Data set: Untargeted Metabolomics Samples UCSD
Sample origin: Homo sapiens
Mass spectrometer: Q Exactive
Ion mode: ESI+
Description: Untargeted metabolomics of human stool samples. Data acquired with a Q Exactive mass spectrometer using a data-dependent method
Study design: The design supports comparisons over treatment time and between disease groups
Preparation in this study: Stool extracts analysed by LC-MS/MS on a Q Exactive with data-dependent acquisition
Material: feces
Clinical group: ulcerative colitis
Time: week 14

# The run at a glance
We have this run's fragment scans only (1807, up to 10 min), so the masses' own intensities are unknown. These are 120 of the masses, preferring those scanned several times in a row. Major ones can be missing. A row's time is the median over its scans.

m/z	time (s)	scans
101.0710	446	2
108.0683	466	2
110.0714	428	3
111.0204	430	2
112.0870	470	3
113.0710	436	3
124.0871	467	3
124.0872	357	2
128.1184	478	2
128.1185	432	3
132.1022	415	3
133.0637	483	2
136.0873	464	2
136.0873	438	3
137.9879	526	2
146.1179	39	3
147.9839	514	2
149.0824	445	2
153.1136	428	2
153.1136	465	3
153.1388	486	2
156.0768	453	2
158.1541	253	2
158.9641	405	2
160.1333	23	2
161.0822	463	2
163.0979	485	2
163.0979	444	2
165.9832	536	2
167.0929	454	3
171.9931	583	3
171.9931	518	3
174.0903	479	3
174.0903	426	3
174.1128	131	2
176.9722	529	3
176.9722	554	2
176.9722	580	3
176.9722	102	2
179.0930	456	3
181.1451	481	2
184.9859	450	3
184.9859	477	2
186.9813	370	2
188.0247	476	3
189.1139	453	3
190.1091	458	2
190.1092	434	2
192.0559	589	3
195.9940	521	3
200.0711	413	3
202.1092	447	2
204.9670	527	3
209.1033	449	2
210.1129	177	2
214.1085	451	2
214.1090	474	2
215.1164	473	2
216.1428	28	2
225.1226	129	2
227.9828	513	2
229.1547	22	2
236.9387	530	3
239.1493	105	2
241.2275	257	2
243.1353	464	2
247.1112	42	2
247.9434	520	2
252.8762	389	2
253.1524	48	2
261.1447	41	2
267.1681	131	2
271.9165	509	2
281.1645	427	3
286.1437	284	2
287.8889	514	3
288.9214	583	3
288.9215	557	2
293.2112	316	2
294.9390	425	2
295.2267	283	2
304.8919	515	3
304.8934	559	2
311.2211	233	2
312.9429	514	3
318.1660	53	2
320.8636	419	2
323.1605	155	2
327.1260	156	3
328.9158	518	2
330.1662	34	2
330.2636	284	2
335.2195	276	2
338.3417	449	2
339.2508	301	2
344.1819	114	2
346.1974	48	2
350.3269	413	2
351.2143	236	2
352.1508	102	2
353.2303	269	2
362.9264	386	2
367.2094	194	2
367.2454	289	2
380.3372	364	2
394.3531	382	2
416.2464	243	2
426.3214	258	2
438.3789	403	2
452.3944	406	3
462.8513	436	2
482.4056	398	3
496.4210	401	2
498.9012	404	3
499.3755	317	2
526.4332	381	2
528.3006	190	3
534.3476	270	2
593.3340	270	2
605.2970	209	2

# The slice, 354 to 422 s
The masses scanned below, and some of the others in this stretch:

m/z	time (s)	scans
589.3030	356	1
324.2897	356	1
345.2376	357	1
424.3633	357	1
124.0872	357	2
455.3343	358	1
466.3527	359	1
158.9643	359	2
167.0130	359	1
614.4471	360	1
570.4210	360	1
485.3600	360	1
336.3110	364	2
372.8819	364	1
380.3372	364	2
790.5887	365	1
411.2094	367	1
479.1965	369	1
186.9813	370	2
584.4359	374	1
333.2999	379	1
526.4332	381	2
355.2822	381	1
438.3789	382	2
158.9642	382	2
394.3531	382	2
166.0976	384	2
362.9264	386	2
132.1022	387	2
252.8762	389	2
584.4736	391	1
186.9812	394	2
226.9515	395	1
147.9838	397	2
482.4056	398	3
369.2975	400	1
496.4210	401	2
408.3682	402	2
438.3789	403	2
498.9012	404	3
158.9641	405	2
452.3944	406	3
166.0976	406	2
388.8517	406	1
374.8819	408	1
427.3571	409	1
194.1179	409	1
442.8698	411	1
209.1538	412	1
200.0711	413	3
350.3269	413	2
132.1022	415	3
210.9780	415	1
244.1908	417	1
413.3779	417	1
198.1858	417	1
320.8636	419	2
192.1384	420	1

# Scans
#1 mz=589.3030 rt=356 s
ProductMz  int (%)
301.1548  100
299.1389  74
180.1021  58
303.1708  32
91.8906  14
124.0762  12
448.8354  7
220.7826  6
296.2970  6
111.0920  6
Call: Ion C33H41N4O6+, likely [M+H]+ of C33H40N4O6; structure open. Likely class: Tetrapyrroles and derivatives.
Assigned peaks: m/z 111.0920 C6H11N2+ | m/z 124.0762 C7H10NO+ | m/z 180.1021 C10H14NO2+ | m/z 299.1389 C17H19N2O3+ | m/z 301.1548 C17H21N2O3+ | m/z 303.1708 C17H23N2O3+

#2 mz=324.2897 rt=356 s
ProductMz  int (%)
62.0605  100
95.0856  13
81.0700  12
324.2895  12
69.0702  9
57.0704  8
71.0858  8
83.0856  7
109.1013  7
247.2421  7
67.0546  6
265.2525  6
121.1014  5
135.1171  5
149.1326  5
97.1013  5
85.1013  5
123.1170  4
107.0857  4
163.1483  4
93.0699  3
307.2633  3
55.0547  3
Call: A weak lead: NAE 18:2, C20H37NO2, [M+H]+.
Assigned peaks: m/z 57.0704 C4H9+ | m/z 62.0605 C2H8NO+ | m/z 67.0546 C5H7+ | m/z 69.0702 C5H9+ | m/z 71.0858 C5H11+ | m/z 81.0700 C6H9+ | m/z 83.0856 C6H11+ | m/z 85.1013 C6H13+ | m/z 95.0856 C7H11+ | m/z 97.1013 C7H13+ | m/z 109.1013 C8H13+ | m/z 121.1014 C9H13+ | m/z 135.1171 C10H15+ | m/z 149.1326 C11H17+ | m/z 247.2421 C18H31+ loss of C2H7NO2 | m/z 265.2525 C18H33O+ loss of C2H5NO | m/z 324.2895 C20H38NO2+ precursor

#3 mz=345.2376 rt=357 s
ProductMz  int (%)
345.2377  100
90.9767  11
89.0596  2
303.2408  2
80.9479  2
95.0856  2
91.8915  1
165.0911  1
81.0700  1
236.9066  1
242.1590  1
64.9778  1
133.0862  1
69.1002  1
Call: Small ions: 133.0862 C6H13O3+, 95.0856 C7H11+, 89.0596 C4H9O2+, 81.0700 C6H9+. No formula scored well. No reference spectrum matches.

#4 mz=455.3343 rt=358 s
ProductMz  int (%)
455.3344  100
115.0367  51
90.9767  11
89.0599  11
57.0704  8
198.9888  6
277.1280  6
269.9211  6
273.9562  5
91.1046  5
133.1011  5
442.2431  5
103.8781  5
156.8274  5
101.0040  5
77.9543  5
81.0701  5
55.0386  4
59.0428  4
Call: Ion formula probably C24H48NaO6+.
Candidates for C24H48O6 [M+Na]+, with the chance of each: Octadecyl D-glucoside, CCCCCCCCCCCCCCCCCCOC1OC(CO)C(O)C(O)C1O, p=0.07 | something else, p=0.93
Assigned peaks: m/z 57.0704 C4H9+ | m/z 81.0701 C6H9+ | m/z 115.0367 C3H8NaO3+ | m/z 133.1011 C10H13+ | m/z 455.3344 C24H48NaO6+ precursor

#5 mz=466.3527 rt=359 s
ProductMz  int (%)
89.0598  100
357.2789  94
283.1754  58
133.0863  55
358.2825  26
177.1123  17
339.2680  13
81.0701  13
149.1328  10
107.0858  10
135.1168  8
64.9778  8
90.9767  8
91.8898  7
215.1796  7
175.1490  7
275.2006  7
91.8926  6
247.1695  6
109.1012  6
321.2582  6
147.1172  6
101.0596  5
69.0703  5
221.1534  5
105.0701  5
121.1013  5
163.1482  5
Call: Ion formula probably C27H48NO5+.
Assigned peaks: m/z 69.0703 C5H9+ | m/z 81.0701 C6H9+ | m/z 101.0596 C5H9O2+ | m/z 105.0701 C8H9+ | m/z 107.0858 C8H11+ | m/z 109.1012 C8H13+ | m/z 121.1013 C9H13+ | m/z 135.1168 C10H15+ | m/z 147.1172 C11H15+ | m/z 149.1328 C11H17+ | m/z 163.1482 C12H19+ | m/z 175.1490 C13H19+ | m/z 215.1796 C16H23+ | m/z 221.1534 C14H21O2+ | m/z 247.1695 C16H23O2+ | m/z 275.2006 C18H27O2+ | m/z 321.2582 C24H33+ | m/z 339.2680 C24H35O+ | m/z 357.2789 C24H37O2+

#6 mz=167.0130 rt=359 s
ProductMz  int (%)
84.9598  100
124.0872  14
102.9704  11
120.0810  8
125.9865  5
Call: Likely calcium adduct ion: CaC5H7N2O2+.

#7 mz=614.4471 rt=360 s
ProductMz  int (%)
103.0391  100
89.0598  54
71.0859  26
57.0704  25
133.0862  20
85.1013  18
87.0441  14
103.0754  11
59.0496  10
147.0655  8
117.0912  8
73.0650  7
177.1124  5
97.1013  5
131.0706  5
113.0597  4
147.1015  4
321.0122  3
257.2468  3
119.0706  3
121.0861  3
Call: Likely CCCCCCCCCCCCOCCOCCOCCOCCOCCOCCOCCOCCOCC(=O)O or a close isomer (C30H60O11, [M+NH4]+). Likely class: Carboxylic acids and derivatives.
Assigned peaks: m/z 57.0704 C4H9+ | m/z 59.0496 C3H7O+ | m/z 71.0859 C5H11+ | m/z 73.0650 C4H9O+ | m/z 85.1013 C6H13+ | m/z 87.0441 C4H7O2+ | m/z 89.0598 C4H9O2+ | m/z 97.1013 C7H13+ | m/z 103.0391 C4H7O3+ | m/z 103.0754 C5H11O2+ | m/z 113.0597 C6H9O2+ | m/z 117.0912 C6H13O2+ | m/z 131.0706 C6H11O3+ | m/z 133.0862 C6H13O3+ | m/z 147.0655 C6H11O4+ | m/z 177.1124 C8H17O4+

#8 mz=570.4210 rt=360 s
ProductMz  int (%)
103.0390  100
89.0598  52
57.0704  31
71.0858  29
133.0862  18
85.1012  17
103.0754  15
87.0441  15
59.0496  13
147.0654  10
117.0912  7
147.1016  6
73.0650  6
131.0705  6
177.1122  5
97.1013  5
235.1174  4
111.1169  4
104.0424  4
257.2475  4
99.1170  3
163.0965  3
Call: Tentatively CCCCCCCCCCCCOCCOCCOCCOCCOCCOCCOCCOCC(=O)O or a related isomer (C28H56O10, [M+NH4]+). Likely class: Carboxylic acids and derivatives.
Assigned peaks: m/z 57.0704 C4H9+ | m/z 59.0496 C3H7O+ | m/z 71.0858 C5H11+ | m/z 73.0650 C4H9O+ | m/z 85.1012 C6H13+ | m/z 87.0441 C4H7O2+ | m/z 89.0598 C4H9O2+ | m/z 97.1013 C7H13+ | m/z 103.0390 C4H7O3+ | m/z 103.0754 C5H11O2+ | m/z 117.0912 C6H13O2+ | m/z 131.0705 C6H11O3+ | m/z 133.0862 C6H13O3+ | m/z 147.0654 C6H11O4+ | m/z 147.1016 C7H15O3+ | m/z 177.1122 C8H17O4+

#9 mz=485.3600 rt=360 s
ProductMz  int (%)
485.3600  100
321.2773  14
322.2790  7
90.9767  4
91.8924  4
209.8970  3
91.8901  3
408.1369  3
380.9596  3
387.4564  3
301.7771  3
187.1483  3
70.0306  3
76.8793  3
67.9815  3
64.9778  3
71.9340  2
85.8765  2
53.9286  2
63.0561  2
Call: Ion formula probably C29H50NaO4+. Another ion of the same compound would help confirm this.

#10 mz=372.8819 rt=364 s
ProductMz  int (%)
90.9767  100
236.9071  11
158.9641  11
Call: Reads as inorganic or metal-containing ion.

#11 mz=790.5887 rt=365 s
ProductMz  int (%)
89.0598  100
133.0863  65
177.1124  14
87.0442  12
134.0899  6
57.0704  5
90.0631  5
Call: Ion formula probably C39H84NO14+.
Candidates for C39H80O14 [M+NH4]+, with the chance of each: CCCCCCCCCCCCCOCCOCCOCCOCCOCCOCCOCCOCCOCCOCCOCCOCCOCCO, p=0.47 | something else, p=0.53
Assigned peaks: m/z 57.0704 C4H9+ | m/z 87.0442 C4H7O2+ | m/z 89.0598 C4H9O2+ | m/z 133.0863 C6H13O3+ | m/z 177.1124 C8H17O4+

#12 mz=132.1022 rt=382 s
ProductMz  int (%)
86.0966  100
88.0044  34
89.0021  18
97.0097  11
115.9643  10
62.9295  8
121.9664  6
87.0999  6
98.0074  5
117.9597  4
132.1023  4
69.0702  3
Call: Ion C6H14NO2+, likely [M+H]+ of C6H13NO2; structure open. Likely class: Carboxylic acids and derivatives.
Candidates for C6H13NO2 [M+H]+, with the chance of each: Leucine, CC(C)CC(N)C(=O)O, p=0.13 | Isoleucine, CCC(C)C(N)C(=O)O, p=0.06 | Norleucine, CCCCC(N)C(=O)O, p=0.04 | something else, p=0.77
Assigned peaks: m/z 86.0966 C5H12N+ loss of CH2O2 | m/z 132.1023 C6H14NO2+ precursor

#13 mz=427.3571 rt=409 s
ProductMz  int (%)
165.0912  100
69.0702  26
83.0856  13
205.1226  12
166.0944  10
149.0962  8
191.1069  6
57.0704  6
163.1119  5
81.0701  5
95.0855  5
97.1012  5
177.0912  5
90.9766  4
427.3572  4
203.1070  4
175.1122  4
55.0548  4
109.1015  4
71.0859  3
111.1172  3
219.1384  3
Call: Ion C29H47O2+, likely [M+H]+ of C29H46O2; structure open. Likely class: Prenol lipids.
Candidates for C29H46O2 [M+H]+, with the chance of each: CC(C)=CCCC(C)=CCCC(C)CCCC1(C)CCc2c(C)c(O)c(C)c(C)c2O1, p=0.49 | something else, p=0.51
Assigned peaks: m/z 57.0704 C4H9+ | m/z 69.0702 C5H9+ | m/z 81.0701 C6H9+ | m/z 83.0856 C6H11+ | m/z 95.0855 C7H11+ | m/z 97.1012 C7H13+ | m/z 149.0962 C10H13O+ | m/z 163.1119 C11H15O+ | m/z 165.0912 C10H13O2+ | m/z 177.0912 C11H13O2+ | m/z 191.1069 C12H15O2+ | m/z 203.1070 C13H15O2+ | m/z 205.1226 C13H17O2+ | m/z 427.3572 C29H47O2+ precursor

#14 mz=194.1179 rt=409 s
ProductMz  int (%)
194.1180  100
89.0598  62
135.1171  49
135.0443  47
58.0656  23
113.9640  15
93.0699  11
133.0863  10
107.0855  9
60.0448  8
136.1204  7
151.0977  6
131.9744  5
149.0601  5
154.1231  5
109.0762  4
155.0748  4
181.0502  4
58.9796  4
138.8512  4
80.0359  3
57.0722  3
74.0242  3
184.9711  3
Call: Ion formula probably C11H16NO2+.
Assigned peaks: m/z 58.0656 C3H8N+ | m/z 60.0448 C2H6NO+ | m/z 74.0242 C2H4NO2+ | m/z 93.0699 C7H9+ | m/z 107.0855 C8H11+ loss of C3H5NO2 | m/z 135.0443 C8H7O2+ loss of C3H9N | m/z 135.1171 C10H15+ loss of CHNO2 | m/z 149.0601 C9H9O2+ loss of C2H7N | m/z 194.1180 C11H16NO2+ precursor

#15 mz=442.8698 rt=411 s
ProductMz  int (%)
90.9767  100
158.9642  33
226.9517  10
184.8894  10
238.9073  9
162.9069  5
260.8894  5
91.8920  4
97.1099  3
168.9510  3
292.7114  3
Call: Reads as inorganic or metal-containing ion.

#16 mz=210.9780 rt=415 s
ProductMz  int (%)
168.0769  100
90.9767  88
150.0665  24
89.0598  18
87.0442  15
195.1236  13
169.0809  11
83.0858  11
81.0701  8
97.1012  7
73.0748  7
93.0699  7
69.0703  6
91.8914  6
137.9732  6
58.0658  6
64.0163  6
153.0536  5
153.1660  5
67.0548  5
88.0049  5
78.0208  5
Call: No formula scored well. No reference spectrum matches.

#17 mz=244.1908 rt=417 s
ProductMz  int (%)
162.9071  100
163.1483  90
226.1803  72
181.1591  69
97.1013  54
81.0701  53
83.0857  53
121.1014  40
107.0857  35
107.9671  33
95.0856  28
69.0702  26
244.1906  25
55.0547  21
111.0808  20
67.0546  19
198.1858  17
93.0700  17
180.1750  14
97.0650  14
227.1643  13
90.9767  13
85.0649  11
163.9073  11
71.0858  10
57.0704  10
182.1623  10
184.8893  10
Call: Ion C13H26NO3+, likely [M+H]+ of C13H25NO3; structure open.
Assigned peaks: m/z 55.0547 C4H7+ | m/z 57.0704 C4H9+ | m/z 67.0546 C5H7+ | m/z 69.0702 C5H9+ | m/z 71.0858 C5H11+ | m/z 81.0701 C6H9+ | m/z 83.0857 C6H11+ | m/z 85.0649 C5H9O+ | m/z 93.0700 C7H9+ | m/z 95.0856 C7H11+ | m/z 97.0650 C6H9O+ | m/z 97.1013 C7H13+ | m/z 107.0857 C8H11+ | m/z 111.0808 C7H11O+ | m/z 121.1014 C9H13+ | m/z 163.1483 C12H19+ | m/z 180.1750 C12H22N+ loss of CH2O2 + H2O | m/z 181.1591 C12H21O+ loss of CH5NO2 | m/z 198.1858 C12H24NO+ loss of CH2O2 | m/z 226.1803 C13H24NO2+ loss of H2O | m/z 227.1643 C13H23O3+ loss of NH3 | m/z 244.1906 C13H26NO3+ precursor

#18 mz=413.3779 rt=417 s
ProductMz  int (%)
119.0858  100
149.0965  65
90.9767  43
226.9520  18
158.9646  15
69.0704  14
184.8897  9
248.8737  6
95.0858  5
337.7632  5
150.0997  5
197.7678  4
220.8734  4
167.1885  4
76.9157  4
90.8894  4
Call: Ion formula probably C29H49O+.
Candidates for C29H48O [M+H]+, with the chance of each: CC(C)=CCCC(C)CCCC(C)CCCC1(C)CCc2c(C)cc(C)c(C)c2O1 (in silico), p=0.12 | something else, p=0.88
Assigned peaks: m/z 69.0704 C5H9+ | m/z 95.0858 C7H11+ | m/z 119.0858 C9H11+ | m/z 149.0965 C10H13O+

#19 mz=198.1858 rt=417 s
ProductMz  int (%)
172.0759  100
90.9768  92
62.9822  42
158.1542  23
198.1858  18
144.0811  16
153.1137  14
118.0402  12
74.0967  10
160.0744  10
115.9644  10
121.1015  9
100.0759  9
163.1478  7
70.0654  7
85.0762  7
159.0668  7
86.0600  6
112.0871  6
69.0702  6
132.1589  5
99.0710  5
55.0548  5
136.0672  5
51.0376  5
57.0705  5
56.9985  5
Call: Composition C12H24NO+; not identified further. This scan alone may not settle the call. Much of the strong signal is not assigned to this ion.

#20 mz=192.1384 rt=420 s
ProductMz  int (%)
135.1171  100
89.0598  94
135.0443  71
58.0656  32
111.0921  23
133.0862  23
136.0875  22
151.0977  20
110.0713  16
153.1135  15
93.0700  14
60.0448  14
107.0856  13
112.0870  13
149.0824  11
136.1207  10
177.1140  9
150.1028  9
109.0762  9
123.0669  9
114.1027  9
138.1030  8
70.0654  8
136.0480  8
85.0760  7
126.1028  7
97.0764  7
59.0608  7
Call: Composition C12H18NO+; not identified further.

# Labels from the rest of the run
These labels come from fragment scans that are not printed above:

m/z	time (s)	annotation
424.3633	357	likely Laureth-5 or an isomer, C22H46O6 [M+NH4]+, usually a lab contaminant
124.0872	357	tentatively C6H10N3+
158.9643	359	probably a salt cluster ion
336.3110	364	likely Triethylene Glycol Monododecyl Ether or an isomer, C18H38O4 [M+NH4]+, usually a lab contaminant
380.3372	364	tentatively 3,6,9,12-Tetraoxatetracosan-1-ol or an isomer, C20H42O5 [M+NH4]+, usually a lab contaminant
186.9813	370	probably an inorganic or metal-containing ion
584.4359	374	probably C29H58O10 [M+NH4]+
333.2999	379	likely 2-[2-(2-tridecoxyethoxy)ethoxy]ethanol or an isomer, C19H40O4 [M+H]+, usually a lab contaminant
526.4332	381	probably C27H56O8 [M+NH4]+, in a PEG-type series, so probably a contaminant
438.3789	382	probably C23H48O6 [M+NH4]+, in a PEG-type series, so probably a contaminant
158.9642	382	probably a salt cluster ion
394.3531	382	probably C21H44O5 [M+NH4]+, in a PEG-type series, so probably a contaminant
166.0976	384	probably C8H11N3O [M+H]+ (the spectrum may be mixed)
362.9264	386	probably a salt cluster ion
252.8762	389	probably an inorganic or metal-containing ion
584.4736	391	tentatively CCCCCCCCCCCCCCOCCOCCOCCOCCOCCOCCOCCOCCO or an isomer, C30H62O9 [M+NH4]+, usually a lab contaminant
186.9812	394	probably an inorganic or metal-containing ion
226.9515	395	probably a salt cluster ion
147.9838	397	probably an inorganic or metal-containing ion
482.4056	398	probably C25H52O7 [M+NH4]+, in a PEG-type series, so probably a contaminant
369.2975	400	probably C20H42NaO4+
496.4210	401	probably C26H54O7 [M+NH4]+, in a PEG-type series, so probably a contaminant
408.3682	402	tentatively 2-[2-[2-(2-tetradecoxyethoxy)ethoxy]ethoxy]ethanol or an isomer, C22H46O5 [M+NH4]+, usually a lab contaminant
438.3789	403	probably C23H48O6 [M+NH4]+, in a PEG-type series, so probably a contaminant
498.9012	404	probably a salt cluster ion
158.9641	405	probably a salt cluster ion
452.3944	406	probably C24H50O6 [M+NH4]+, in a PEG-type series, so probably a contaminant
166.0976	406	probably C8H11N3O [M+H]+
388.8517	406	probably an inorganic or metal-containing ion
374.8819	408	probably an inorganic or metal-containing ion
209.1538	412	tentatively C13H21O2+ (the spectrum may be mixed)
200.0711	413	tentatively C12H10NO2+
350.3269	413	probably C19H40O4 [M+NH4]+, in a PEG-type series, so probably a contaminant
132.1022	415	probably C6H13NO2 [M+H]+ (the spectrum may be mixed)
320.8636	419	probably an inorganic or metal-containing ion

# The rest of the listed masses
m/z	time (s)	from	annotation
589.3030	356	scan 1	probably C33H40N4O6 [M+H]+
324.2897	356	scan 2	tentatively NAE 18:2, C20H37NO2 [M+H]+
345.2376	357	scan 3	unlabelled
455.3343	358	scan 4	tentatively C24H48NaO6+
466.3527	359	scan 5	tentatively C27H48NO5+
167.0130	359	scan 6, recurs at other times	probably a calcium adduct ion (perhaps background, or a peak's tail)
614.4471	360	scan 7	likely CCCCCCCCCCCCOCCOCCOCCOCCOCCOCCOCCOCCOCC(=O)O or an isomer, C30H60O11 [M+NH4]+, usually a lab contaminant
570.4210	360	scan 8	tentatively CCCCCCCCCCCCOCCOCCOCCOCCOCCOCCOCCOCC(=O)O or an isomer, C28H56O10 [M+NH4]+, usually a lab contaminant
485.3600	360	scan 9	tentatively C29H50NaO4+
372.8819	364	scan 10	probably an inorganic or metal-containing ion
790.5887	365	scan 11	tentatively C39H84NO14+
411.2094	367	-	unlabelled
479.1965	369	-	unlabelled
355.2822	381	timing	probably [M+Na]+ of the molecule that gives 333.2999 (likely 2-[2-(2-tridecoxyethoxy)ethoxy]ethanol or an isomer), usually a lab contaminant
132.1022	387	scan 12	probably C6H13NO2 [M+H]+
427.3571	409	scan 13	probably C29H46O2 [M+H]+
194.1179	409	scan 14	tentatively C11H16NO2+
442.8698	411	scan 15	probably an inorganic or metal-containing ion
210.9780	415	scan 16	unlabelled
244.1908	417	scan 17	probably C13H25NO3 [M+H]+
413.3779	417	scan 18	tentatively C29H49O+
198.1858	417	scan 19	probably C12H24NO+ (the spectrum may be mixed)
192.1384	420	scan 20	probably C12H18NO+

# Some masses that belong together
- At 379 s, 2 masses probably come from one molecule, likely 2-[2-(2-tridecoxyethoxy)ethoxy]ethanol or an isomer (C19H40O4), usually a lab contaminant: 333.2999 [M+H]+ and 355.2822 [M+Na]+.